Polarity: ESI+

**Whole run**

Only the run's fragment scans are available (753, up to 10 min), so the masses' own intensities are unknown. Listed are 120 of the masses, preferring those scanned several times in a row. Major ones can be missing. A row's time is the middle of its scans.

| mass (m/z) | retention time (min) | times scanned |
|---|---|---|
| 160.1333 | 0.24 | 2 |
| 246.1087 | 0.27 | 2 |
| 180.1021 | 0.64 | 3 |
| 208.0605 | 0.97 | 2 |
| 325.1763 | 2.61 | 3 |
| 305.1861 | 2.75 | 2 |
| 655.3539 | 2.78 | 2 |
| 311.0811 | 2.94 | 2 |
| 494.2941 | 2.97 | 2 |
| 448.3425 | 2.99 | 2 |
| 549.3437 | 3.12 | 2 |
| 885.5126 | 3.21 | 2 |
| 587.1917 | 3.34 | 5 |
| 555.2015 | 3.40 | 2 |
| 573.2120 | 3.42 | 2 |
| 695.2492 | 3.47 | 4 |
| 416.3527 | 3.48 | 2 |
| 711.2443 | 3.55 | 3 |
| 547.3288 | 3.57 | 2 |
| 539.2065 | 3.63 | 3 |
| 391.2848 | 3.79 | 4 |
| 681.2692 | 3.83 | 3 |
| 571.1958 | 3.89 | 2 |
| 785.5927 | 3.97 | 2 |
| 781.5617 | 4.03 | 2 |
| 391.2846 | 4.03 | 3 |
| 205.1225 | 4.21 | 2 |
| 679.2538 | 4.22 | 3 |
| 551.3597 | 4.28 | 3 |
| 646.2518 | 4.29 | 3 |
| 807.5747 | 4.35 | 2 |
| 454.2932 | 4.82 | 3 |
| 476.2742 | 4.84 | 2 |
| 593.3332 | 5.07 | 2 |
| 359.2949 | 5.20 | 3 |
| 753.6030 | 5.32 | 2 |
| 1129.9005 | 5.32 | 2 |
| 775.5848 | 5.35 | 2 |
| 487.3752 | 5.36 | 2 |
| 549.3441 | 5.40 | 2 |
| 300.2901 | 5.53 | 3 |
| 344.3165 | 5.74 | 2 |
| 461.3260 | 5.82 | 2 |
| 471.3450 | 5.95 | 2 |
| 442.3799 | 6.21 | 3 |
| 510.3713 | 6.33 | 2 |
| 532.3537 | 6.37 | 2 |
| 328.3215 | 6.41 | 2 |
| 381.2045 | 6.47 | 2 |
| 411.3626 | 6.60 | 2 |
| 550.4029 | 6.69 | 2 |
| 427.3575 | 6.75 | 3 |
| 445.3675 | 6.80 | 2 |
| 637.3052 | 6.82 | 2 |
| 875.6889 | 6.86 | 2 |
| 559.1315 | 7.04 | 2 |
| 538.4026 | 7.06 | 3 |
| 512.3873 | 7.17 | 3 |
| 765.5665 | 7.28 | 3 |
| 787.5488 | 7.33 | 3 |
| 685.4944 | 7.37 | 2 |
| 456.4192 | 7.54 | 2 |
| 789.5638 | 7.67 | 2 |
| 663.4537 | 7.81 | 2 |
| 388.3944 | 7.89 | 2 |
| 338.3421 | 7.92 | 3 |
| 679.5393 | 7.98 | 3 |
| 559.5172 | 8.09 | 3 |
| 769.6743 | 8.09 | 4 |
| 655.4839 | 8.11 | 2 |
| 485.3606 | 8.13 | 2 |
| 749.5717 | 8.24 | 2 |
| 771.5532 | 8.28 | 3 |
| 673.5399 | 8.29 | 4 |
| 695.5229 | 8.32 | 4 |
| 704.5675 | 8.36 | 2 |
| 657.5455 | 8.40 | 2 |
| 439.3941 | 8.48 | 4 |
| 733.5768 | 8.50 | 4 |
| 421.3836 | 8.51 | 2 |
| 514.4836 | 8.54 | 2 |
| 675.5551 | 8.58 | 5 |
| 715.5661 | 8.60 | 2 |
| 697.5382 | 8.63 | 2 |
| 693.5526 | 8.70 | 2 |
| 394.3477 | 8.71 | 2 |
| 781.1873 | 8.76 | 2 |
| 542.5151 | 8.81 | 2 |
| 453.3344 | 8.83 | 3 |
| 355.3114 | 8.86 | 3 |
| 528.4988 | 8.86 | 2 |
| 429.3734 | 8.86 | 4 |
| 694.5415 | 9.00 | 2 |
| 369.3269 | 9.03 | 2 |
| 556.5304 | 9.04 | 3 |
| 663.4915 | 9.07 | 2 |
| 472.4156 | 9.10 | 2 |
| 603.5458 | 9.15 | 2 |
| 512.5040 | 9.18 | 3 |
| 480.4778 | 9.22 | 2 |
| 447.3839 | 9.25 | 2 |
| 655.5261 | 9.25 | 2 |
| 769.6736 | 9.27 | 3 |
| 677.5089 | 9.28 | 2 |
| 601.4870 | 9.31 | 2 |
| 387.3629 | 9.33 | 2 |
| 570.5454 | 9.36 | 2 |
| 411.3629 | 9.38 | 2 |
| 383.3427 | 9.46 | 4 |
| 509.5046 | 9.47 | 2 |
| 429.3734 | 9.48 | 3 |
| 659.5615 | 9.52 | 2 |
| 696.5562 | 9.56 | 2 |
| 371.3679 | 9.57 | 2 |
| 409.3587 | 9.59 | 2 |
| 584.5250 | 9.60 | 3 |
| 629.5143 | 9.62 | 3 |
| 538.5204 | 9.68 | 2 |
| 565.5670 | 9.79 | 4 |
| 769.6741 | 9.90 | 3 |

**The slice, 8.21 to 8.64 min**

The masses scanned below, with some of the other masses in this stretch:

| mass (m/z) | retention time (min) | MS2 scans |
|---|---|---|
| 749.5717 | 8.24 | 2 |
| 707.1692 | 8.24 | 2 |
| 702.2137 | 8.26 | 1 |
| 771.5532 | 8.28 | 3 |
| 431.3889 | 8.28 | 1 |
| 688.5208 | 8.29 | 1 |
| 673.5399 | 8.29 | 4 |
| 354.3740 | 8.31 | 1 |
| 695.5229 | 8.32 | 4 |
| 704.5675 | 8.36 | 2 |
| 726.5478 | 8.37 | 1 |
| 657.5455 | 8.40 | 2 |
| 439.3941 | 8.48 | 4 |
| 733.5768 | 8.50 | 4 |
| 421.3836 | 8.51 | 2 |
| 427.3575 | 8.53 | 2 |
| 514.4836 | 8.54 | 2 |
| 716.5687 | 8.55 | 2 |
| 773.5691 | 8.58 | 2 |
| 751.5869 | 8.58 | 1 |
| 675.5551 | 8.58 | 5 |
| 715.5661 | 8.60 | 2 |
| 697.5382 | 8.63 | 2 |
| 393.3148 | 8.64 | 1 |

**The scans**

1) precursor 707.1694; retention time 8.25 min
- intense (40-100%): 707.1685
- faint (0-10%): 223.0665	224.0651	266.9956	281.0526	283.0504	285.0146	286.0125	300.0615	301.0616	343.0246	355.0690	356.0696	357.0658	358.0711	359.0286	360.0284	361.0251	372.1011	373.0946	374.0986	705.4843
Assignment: Unknown.

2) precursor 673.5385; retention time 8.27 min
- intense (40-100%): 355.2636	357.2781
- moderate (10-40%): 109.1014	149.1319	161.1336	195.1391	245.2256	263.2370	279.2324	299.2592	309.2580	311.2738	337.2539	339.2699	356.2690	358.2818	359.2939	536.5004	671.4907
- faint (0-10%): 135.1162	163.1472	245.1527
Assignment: Ion formula probably C42H73O6+. Estimated probability 0.55.
Candidates for C42H72O6 [M+H]+, with the chance of each:
CCCCCCC(O)CC=CCCCCCCCC(=O)OC1CCC2(C)C(CCC3C2CC(O)C2(C)C(C(C)CCC(=O)O)CCC32)C1 (in silico) (0.07)
CCCCCCC(O)CC=CCCCCCCCC(=O)OC1CCC2(C)C(C1)CC(O)C1C2CCC2(C)C(C(C)CCC(=O)O)CCC12 (in silico) (0.04)
none of these (0.89)
Peak assignments:
359.2939 C24H39O2+
357.2781 C24H37O2+
355.2636 C24H35O2+
337.2539 C24H33O+
311.2738 C23H35+
309.2580 C23H33+
299.2592 C18H35O3+
279.2324 C18H31O2+
263.2370 C18H31O+
195.1391 C12H19O2+
161.1336 C12H17+
149.1319 C11H17+
135.1162 C10H15+
109.1014 C8H13+

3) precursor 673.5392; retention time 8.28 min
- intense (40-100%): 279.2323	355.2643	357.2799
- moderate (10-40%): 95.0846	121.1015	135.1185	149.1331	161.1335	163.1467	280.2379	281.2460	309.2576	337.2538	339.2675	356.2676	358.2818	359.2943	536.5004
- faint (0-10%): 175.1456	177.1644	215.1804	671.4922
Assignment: Ion formula probably C42H73O6+. Estimated probability 0.55.
Candidates for C42H72O6 [M+H]+, with the chance of each:
CCCCCCC(O)CC=CCCCCCCCC(=O)OC1CCC2(C)C(CCC3C2CC(O)C2(C)C(C(C)CCC(=O)O)CCC32)C1 (in silico) (0.07)
CCCCCCC(O)CC=CCCCCCCCC(=O)OC1CCC2(C)C(C1)CC(O)C1C2CCC2(C)C(C(C)CCC(=O)O)CCC12 (in silico) (0.04)
none of these (0.89)
Peak assignments:
359.2943 C24H39O2+
357.2799 C24H37O2+
355.2643 C24H35O2+
337.2538 C24H33O+
309.2576 C23H33+
279.2323 C18H31O2+
215.1804 C16H23+
177.1644 C13H21+
161.1335 C12H17+
149.1331 C11H17+
121.1015 C9H13+

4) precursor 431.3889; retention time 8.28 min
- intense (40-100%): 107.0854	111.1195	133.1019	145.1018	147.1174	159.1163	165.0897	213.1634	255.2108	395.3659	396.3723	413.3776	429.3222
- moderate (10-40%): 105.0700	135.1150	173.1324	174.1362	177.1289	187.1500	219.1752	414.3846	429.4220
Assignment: Ion formula C29H51O2+; adduct and structure open.

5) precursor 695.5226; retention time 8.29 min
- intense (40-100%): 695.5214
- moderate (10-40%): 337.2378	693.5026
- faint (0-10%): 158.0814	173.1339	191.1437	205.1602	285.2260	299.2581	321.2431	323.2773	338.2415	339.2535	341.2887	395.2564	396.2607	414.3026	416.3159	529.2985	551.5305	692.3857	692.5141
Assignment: Ion formula probably C42H72NaO6+. This scan alone may not settle the call.

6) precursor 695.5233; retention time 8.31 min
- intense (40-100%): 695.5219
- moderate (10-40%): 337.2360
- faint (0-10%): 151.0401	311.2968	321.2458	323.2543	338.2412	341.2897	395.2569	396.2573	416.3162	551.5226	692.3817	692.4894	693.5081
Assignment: Ion formula probably C42H72NaO6+. This scan alone may not settle the call. Estimated probability 0.75.
Peak assignments:
695.5219 C42H72NaO6+ precursor
395.2569 C24H36NaO3+
337.2360 C18H34NaO4+
151.0401 C8H7O3+

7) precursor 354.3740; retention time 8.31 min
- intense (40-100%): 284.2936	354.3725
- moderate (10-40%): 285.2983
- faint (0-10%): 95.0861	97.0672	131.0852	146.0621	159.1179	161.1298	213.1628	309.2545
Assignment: Ion formula C23H48NO+; adduct and structure open. This scan alone may not settle the call.

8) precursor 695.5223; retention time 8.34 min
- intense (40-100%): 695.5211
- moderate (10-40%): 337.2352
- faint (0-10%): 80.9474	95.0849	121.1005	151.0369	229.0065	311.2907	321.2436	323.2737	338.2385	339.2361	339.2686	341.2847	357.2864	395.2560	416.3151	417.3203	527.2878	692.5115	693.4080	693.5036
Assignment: Ion formula probably C42H72NaO6+. This scan alone may not settle the call.

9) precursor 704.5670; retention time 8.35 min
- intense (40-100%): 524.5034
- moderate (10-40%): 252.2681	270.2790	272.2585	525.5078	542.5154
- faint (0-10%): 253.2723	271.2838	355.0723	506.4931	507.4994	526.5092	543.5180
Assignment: Likely formula C39H77NO9 ([M+H]+, ion C39H78NO9+). Estimated probability 0.99. Likely class: Sphingolipids.
Peak assignments:
542.5154 C33H68NO4+
524.5034 C33H66NO3+
506.4931 C33H64NO2+
272.2585 C16H34NO2+
270.2790 C17H36NO+
252.2681 C17H34N+

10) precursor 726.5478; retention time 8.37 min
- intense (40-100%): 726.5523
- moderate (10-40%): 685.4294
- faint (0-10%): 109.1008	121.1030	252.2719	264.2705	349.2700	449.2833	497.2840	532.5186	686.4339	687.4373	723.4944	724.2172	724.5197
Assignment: Appears at about the same time as scan 9, and the two masses fit one molecule, C39H77NO9, as [M+H]+ there and [M+Na]+ here. The ion is then C39H77NNaO9+.

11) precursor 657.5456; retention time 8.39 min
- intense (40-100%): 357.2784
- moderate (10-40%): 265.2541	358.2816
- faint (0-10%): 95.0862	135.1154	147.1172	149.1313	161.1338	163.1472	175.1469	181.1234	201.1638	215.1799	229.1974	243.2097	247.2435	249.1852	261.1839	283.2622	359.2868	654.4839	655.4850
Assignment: [M+H]+ of C42H72O5; a weak lead is CCCCCCCCC=CCCCCCCCC(=O)OC1CCC2(C)C(CCC3C2CC(O)C2(C)C(C(C)CCC(=O)O)CCC32)C1 or something close to it. This scan alone may not settle the call. Estimated probability 0.57.
Candidates for C42H72O5 [M+H]+, with the chance of each:
CCCCCCCCC=CCCCCCCCC(=O)OC1CCC2(C)C(CCC3C2CC(O)C2(C)C(C(C)CCC(=O)O)CCC32)C1 (0.20)
CCCCCCCCC=CCCCCCCCC(=O)OC1CC2CC(O)CCC2(C)C2CCC3(C)C(C(C)CCC(=O)O)CCC3C12 (0.08)
CCCCCCCCC=CCCCCCCCC(=O)OC1CCC2(C)C(C1)CC(O)C1C2CCC2(C)C(C(C)CCC(=O)O)CCC12 (in silico) (0.06)
none of these (0.66)
Peak assignments:
357.2784 C24H37O2+
249.1852 C16H25O2+
215.1799 C16H23+
201.1638 C15H21+
147.1172 C11H15+
95.0862 C7H11+

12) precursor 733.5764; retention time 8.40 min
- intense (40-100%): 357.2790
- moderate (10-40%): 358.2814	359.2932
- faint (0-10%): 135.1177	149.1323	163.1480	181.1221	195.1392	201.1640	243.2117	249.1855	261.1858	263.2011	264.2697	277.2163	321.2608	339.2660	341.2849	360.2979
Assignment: Ion formula probably C48H77O5+. Estimated probability 0.69.
Candidates, with the chance of each:
CCC=CCC=CCC=CCC=CCC=CCCCCCCCC(=O)OC1CCC2(C)C(CCC3C2CC(O)C2(C)C(C(C)CCC(=O)O)CCC32)C1 as [M+H]+ (0.09)
CC(CCC(=O)O)C1CCC2C3CCC4CC(OC(=O)CCC(C)C5CCC6C7CCC8CC(O)CCC8(C)C7CC(O)C56C)CCC4(C)C3CCC12C as [M+H-H2O]+ (0.08)
CC(CCC(=O)OC1CCC2(C)C(C1)CC(O)C1C2CCC2(C)C(C(C)CCC(=O)O)CCC12)C1CCC2C3C(O)CC4CCCCC4(C)C3CCC12C as [M+H-H2O]+ (0.05)
CC(CCC(=O)OC1CCC2(C)C(CCC3C2CC(O)C2(C)C(C(C)CCC(=O)O)CCC32)C1)C1CCC2C3CCC4CC(O)CCC4(C)C3CCC12C as [M+H-H2O]+ (0.05)
CC(CCC(=O)OC1CCC2(C)C(C1)CC(O)C1C2CCC2(C)C(C(C)CCC(=O)O)CCC12)C1CCC2C3CCC4CC(O)CCC4(C)C3CCC12C as [M+H-H2O]+ (in silico) (0.04)
none of these (0.69)
Peak assignments:
357.2790 C24H37O2+
341.2849 C24H37O+
263.2011 C17H27O2+
261.1858 C17H25O2+
249.1855 C16H25O2+
243.2117 C18H27+
201.1640 C15H21+
163.1480 C12H19+
149.1323 C11H17+
135.1177 C10H15+

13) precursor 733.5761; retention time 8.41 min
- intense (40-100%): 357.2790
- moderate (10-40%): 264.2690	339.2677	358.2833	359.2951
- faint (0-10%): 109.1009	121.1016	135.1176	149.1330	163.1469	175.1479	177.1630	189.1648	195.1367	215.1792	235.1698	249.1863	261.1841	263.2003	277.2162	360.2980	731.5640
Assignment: Ion formula probably C48H77O5+. Estimated probability 0.69.
Candidates, with the chance of each:
CCC=CCC=CCC=CCC=CCC=CCCCCCCCC(=O)OC1CCC2(C)C(CCC3C2CC(O)C2(C)C(C(C)CCC(=O)O)CCC32)C1 as [M+H]+ (0.09)
CC(CCC(=O)O)C1CCC2C3CCC4CC(OC(=O)CCC(C)C5CCC6C7CCC8CC(O)CCC8(C)C7CC(O)C56C)CCC4(C)C3CCC12C as [M+H-H2O]+ (0.08)
CC(CCC(=O)OC1CCC2(C)C(C1)CC(O)C1C2CCC2(C)C(C(C)CCC(=O)O)CCC12)C1CCC2C3C(O)CC4CCCCC4(C)C3CCC12C as [M+H-H2O]+ (0.05)
CC(CCC(=O)OC1CCC2(C)C(CCC3C2CC(O)C2(C)C(C(C)CCC(=O)O)CCC32)C1)C1CCC2C3CCC4CC(O)CCC4(C)C3CCC12C as [M+H-H2O]+ (0.05)
CC(CCC(=O)OC1CCC2(C)C(C1)CC(O)C1C2CCC2(C)C(C(C)CCC(=O)O)CCC12)C1CCC2C3CCC4CC(O)CCC4(C)C3CCC12C as [M+H-H2O]+ (in silico) (0.04)
none of these (0.69)
Peak assignments:
359.2951 C24H39O2+
357.2790 C24H37O2+
339.2677 C24H35O+
277.2162 C18H29O2+
263.2003 C17H27O2+
235.1698 C15H23O2+
215.1792 C16H23+
189.1648 C14H21+
175.1479 C13H19+
149.1330 C11H17+
135.1176 C10H15+
121.1016 C9H13+
109.1009 C8H13+

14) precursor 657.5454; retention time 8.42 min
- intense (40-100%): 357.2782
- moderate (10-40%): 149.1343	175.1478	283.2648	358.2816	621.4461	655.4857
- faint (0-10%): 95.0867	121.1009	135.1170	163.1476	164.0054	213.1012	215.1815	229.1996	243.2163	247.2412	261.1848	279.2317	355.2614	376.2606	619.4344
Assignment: Likely formula C42H72O5 ([M+H]+, ion C42H73O5+). Estimated probability 0.82. Likely class: Steroids and steroid derivatives.
Candidates for C42H72O5 [M+H]+, with the chance of each:
CCCCCCCCC=CCCCCCCCC(=O)OC1CCC2(C)C(CCC3C2CC(O)C2(C)C(C(C)CCC(=O)O)CCC32)C1 (0.28)
CCCCCCCCC=CCCCCCCCC(=O)OC1CCC2(C)C(C1)CC(O)C1C2CCC2(C)C(C(C)CCC(=O)O)CCC12 (in silico) (0.08)
CCCCCCCCC=CCCCCCCCC(=O)OC1CC2CC(O)CCC2(C)C2CCC3(C)C(C(C)CCC(=O)O)CCC3C12 (0.04)
none of these (0.60)
Peak assignments:
357.2782 C24H37O2+
279.2317 C18H31O2+
261.1848 C17H25O2+
175.1478 C13H19+
163.1476 C12H19+
135.1170 C10H15+
121.1009 C9H13+

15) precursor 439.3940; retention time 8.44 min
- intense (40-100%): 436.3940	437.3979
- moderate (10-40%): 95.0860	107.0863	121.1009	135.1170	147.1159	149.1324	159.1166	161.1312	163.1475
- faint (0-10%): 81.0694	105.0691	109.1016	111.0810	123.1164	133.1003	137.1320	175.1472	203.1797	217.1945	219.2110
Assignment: Ion formula C31H51O+; adduct and structure open. This scan alone may not settle the call. Much of the strong signal is not assigned to this ion.

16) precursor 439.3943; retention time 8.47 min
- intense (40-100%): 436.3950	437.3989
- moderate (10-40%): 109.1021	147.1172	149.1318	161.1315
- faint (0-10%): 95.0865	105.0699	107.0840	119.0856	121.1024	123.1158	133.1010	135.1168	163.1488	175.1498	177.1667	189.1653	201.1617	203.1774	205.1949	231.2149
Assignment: Ion formula C31H51O+; adduct and structure open. This scan alone may not settle the call. Much of the strong signal is not assigned to this ion.

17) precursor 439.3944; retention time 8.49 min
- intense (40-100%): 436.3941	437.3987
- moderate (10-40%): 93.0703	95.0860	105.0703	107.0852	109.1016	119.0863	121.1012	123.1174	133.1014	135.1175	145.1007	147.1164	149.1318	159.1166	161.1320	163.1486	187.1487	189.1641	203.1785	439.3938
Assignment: Ion formula probably C31H51O+. This scan alone may not settle the call. Estimated probability 0.87.
Peak assignments:
439.3938 C31H51O+ precursor
189.1641 C14H21+
187.1487 C14H19+
163.1486 C12H19+
161.1320 C12H17+
159.1166 C12H15+
149.1318 C11H17+
147.1164 C11H15+
145.1007 C11H13+
135.1175 C10H15+
133.1014 C10H13+
123.1174 C9H15+
121.1012 C9H13+
119.0863 C9H11+
109.1016 C8H13+
107.0852 C8H11+
105.0703 C8H9+
95.0860 C7H11+
93.0703 C7H9+

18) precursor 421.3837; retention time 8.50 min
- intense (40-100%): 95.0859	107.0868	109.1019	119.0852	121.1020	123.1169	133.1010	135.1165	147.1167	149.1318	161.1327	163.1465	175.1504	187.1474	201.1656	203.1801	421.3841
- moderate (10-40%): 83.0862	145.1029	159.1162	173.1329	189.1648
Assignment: Ion formula probably C31H49+. Another ion of the same compound would help confirm this. Estimated probability 0.85.
Peak assignments:
421.3841 C31H49+ precursor
203.1801 C15H23+
189.1648 C14H21+
187.1474 C14H19+
173.1329 C13H17+
161.1327 C12H17+
159.1162 C12H15+
149.1318 C11H17+
147.1167 C11H15+
135.1165 C10H15+
133.1010 C10H13+
123.1169 C9H15+
121.1020 C9H13+
119.0852 C9H11+
109.1019 C8H13+
95.0859 C7H11+
83.0862 C6H11+

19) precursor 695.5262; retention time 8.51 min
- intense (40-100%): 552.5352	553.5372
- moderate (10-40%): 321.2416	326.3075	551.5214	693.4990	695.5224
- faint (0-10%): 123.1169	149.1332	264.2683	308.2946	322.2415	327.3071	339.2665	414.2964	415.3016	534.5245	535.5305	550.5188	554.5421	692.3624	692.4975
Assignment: Reads as inorganic or metal-containing ion. Estimated probability 0.80.

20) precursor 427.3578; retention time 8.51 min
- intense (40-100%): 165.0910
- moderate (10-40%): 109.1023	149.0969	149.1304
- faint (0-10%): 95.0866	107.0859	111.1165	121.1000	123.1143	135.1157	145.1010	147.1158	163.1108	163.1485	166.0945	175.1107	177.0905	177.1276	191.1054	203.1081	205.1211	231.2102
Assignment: Likely formula C29H46O2 ([M+H]+, ion C29H47O2+). Estimated probability 0.77. Likely class: Prenol lipids.
Candidates for C29H46O2 [M+H]+, with the chance of each:
CC(C)=CCCC(C)=CCCC(C)CCCC1(C)CCc2c(C)c(O)c(C)c(C)c2O1 (0.06)
Cc1c(C)c2c(c(C)c1O)CCC(C)(CCCC(C)CC=CC(C)C=CCC(C)C)O2 (0.05)
none of these (0.89)
Peak assignments:
231.2102 C17H27+
177.1276 C12H17O+
177.0905 C11H13O2+
165.0910 C10H13O2+
163.1485 C12H19+
149.0969 C10H13O+
145.1010 C11H13+
111.1165 C8H15+
109.1023 C8H13+
107.0859 C8H11+
95.0866 C7H11+

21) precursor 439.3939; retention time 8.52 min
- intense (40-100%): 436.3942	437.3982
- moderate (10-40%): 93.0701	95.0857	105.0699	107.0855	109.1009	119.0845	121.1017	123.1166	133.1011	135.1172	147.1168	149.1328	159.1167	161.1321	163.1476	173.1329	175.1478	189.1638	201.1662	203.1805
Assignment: Ion formula C31H51O+; adduct and structure open. This scan alone may not settle the call. Estimated probability 0.97.
Peak assignments:
203.1805 C15H23+
189.1638 C14H21+
175.1478 C13H19+
173.1329 C13H17+
163.1476 C12H19+
161.1321 C12H17+
159.1167 C12H15+
149.1328 C11H17+
147.1168 C11H15+
135.1172 C10H15+
133.1011 C10H13+
123.1166 C9H15+
121.1017 C9H13+
109.1009 C8H13+
107.0855 C8H11+
105.0699 C8H9+
95.0857 C7H11+
93.0701 C7H9+

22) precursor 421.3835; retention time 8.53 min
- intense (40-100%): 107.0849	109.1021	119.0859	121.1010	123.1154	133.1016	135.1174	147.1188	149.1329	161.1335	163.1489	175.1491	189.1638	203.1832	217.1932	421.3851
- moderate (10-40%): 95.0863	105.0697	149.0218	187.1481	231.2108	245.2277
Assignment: Ion formula probably C31H49+. Another ion of the same compound would help confirm this. Estimated probability 0.77.
Peak assignments:
421.3851 C31H49+ precursor
231.2108 C17H27+
189.1638 C14H21+
187.1481 C14H19+
175.1491 C13H19+
163.1489 C12H19+
161.1335 C12H17+
149.1329 C11H17+
135.1174 C10H15+
133.1016 C10H13+
121.1010 C9H13+
119.0859 C9H11+
109.1021 C8H13+
107.0849 C8H11+
105.0697 C8H9+
95.0863 C7H11+

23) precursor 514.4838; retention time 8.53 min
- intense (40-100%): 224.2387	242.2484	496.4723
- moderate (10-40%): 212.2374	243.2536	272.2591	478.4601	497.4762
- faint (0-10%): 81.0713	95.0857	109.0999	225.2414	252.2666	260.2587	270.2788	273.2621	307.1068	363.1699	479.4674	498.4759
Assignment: A weak lead: Cer 31:0;O3, C31H63NO4, [M+H]+. This scan alone may not settle the call. Estimated probability 0.61.
Peak assignments:
496.4723 C31H62NO3+ (loss of H2O)
272.2591 C16H34NO2+
270.2788 C17H36NO+
242.2484 C15H32NO+
212.2374 C14H30N+
95.0857 C7H11+

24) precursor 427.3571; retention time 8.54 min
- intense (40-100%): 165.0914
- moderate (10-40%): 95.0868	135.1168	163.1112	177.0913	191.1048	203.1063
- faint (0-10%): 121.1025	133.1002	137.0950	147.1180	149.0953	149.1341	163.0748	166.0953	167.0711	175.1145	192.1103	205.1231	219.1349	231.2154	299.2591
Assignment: Likely formula C29H46O2 ([M+H]+, ion C29H47O2+). Estimated probability 0.70. Likely class: Prenol lipids. This scan alone may not settle the call.
Peak assignments:
205.1231 C13H17O2+
203.1063 C13H15O2+
177.0913 C11H13O2+
165.0914 C10H13O2+
163.1112 C11H15O+
163.0748 C10H11O2+
149.0953 C10H13O+
147.1180 C11H15+
135.1168 C10H15+

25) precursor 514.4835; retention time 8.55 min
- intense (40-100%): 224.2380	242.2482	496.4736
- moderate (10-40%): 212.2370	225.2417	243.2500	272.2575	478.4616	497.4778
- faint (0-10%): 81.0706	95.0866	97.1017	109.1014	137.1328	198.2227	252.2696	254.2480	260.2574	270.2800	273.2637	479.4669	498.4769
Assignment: A weak lead: Cer 31:0;O3, C31H63NO4, [M+H]+. Estimated probability 0.64.
Peak assignments:
496.4736 C31H62NO3+ (loss of H2O)
478.4616 C31H60NO2+ (loss of 2 H2O)
270.2800 C17H36NO+
252.2696 C17H34N+
242.2482 C15H32NO+
224.2380 C15H30N+
212.2370 C14H30N+
198.2227 C13H28N+
109.1014 C8H13+
95.0866 C7H11+
81.0706 C6H9+

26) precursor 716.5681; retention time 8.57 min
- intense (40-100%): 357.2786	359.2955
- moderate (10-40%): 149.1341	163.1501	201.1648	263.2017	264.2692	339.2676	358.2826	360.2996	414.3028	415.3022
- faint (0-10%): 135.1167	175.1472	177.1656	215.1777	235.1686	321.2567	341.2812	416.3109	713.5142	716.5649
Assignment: Likely formula C40H77NO9 ([M+H]+, ion C40H78NO9+). Estimated probability 0.92. Likely class: Sphingolipids. This scan alone may not settle the call.
Peak assignments:
716.5649 C40H78NO9+ precursor
359.2955 C24H39O2+
357.2786 C24H37O2+
339.2676 C24H35O+
264.2692 C18H34N+
263.2017 C17H27O2+
235.1686 C15H23O2+
201.1648 C15H21+
135.1167 C10H15+

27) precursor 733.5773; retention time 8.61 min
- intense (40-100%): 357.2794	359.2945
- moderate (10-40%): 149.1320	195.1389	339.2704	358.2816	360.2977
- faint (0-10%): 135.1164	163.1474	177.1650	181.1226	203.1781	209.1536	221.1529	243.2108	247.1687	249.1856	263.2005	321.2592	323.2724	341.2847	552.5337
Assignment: Ion formula probably C48H77O5+. Estimated probability 0.69.
Candidates, with the chance of each:
CCC=CCC=CCC=CCC=CCC=CCCCCCCCC(=O)OC1CCC2(C)C(CCC3C2CC(O)C2(C)C(C(C)CCC(=O)O)CCC32)C1 as [M+H]+ (0.09)
CC(CCC(=O)O)C1CCC2C3CCC4CC(OC(=O)CCC(C)C5CCC6C7CCC8CC(O)CCC8(C)C7CC(O)C56C)CCC4(C)C3CCC12C as [M+H-H2O]+ (0.08)
CC(CCC(=O)OC1CCC2(C)C(C1)CC(O)C1C2CCC2(C)C(C(C)CCC(=O)O)CCC12)C1CCC2C3C(O)CC4CCCCC4(C)C3CCC12C as [M+H-H2O]+ (0.05)
CC(CCC(=O)OC1CCC2(C)C(CCC3C2CC(O)C2(C)C(C(C)CCC(=O)O)CCC32)C1)C1CCC2C3CCC4CC(O)CCC4(C)C3CCC12C as [M+H-H2O]+ (0.05)
CC(CCC(=O)OC1CCC2(C)C(C1)CC(O)C1C2CCC2(C)C(C(C)CCC(=O)O)CCC12)C1CCC2C3CCC4CC(O)CCC4(C)C3CCC12C as [M+H-H2O]+ (in silico) (0.04)
none of these (0.69)
Peak assignments:
359.2945 C24H39O2+
357.2794 C24H37O2+
341.2847 C24H37O+
263.2005 C17H27O2+
249.1856 C16H25O2+
247.1687 C16H23O2+
243.2108 C18H27+
221.1529 C14H21O2+
209.1536 C13H21O2+
195.1389 C12H19O2+
181.1226 C11H17O2+
163.1474 C12H19+
149.1320 C11H17+
135.1164 C10H15+

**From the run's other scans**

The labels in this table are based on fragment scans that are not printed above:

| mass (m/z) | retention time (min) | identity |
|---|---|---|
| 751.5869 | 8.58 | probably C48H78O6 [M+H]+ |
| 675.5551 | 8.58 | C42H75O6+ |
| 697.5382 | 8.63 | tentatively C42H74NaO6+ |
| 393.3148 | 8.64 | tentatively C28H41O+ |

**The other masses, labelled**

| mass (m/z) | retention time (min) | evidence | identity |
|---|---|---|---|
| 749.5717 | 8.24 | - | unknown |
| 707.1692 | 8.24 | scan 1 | unknown |
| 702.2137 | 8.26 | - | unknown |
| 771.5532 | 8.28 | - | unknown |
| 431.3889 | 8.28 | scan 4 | probably C29H51O2+ |
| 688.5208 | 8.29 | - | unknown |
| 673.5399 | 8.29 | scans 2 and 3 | tentatively C42H73O6+ |
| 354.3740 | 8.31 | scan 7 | probably C23H48NO+ |
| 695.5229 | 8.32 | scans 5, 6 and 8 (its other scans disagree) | tentatively C42H72NaO6+ |
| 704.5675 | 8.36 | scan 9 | probably C39H77NO9 [M+H]+ |
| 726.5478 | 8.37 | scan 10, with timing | probably [M+Na]+ of the molecule that gives 704.5675 (C39H77NO9) |
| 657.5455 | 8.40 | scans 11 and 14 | tentatively CCCCCCCCC=CCCCCCCCC(=O)OC1CCC2(C)C(CCC3C2CC(O)C2(C)C(C(C)CCC(=O)O)CCC32)C1 or an isomer, C42H72O5 [M+H]+ |
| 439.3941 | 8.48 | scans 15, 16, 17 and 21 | probably C31H51O+ (the spectrum may be mixed) |
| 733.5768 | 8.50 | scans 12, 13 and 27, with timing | probably [M+H-H2O]+ of the molecule that gives 751.5869 (C48H78O6) |
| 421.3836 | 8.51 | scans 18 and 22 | tentatively C31H49+ |
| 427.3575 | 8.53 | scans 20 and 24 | probably C29H46O2 [M+H]+ |
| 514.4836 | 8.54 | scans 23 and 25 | tentatively Cer 31:0;O3, C31H63NO4 [M+H]+ |
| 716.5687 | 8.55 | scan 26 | probably C40H77NO9 [M+H]+ |
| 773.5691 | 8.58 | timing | probably [M+Na]+ of the molecule that gives 751.5869 (C48H78O6) |
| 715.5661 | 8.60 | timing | probably [M+H-2H2O]+ of the molecule that gives 751.5869 (C48H78O6) |

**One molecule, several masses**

- At 8.36 min, 2 masses probably come from one molecule, C39H77NO9: 704.5675 [M+H]+ and 726.5478 [M+Na]+.
- At 8.58 min, 4 masses probably come from one molecule, C48H78O6: 751.5869 [M+H]+, 773.5691 [M+Na]+, 733.5768 [M+H-H2O]+ and 715.5661 [M+H-2H2O]+.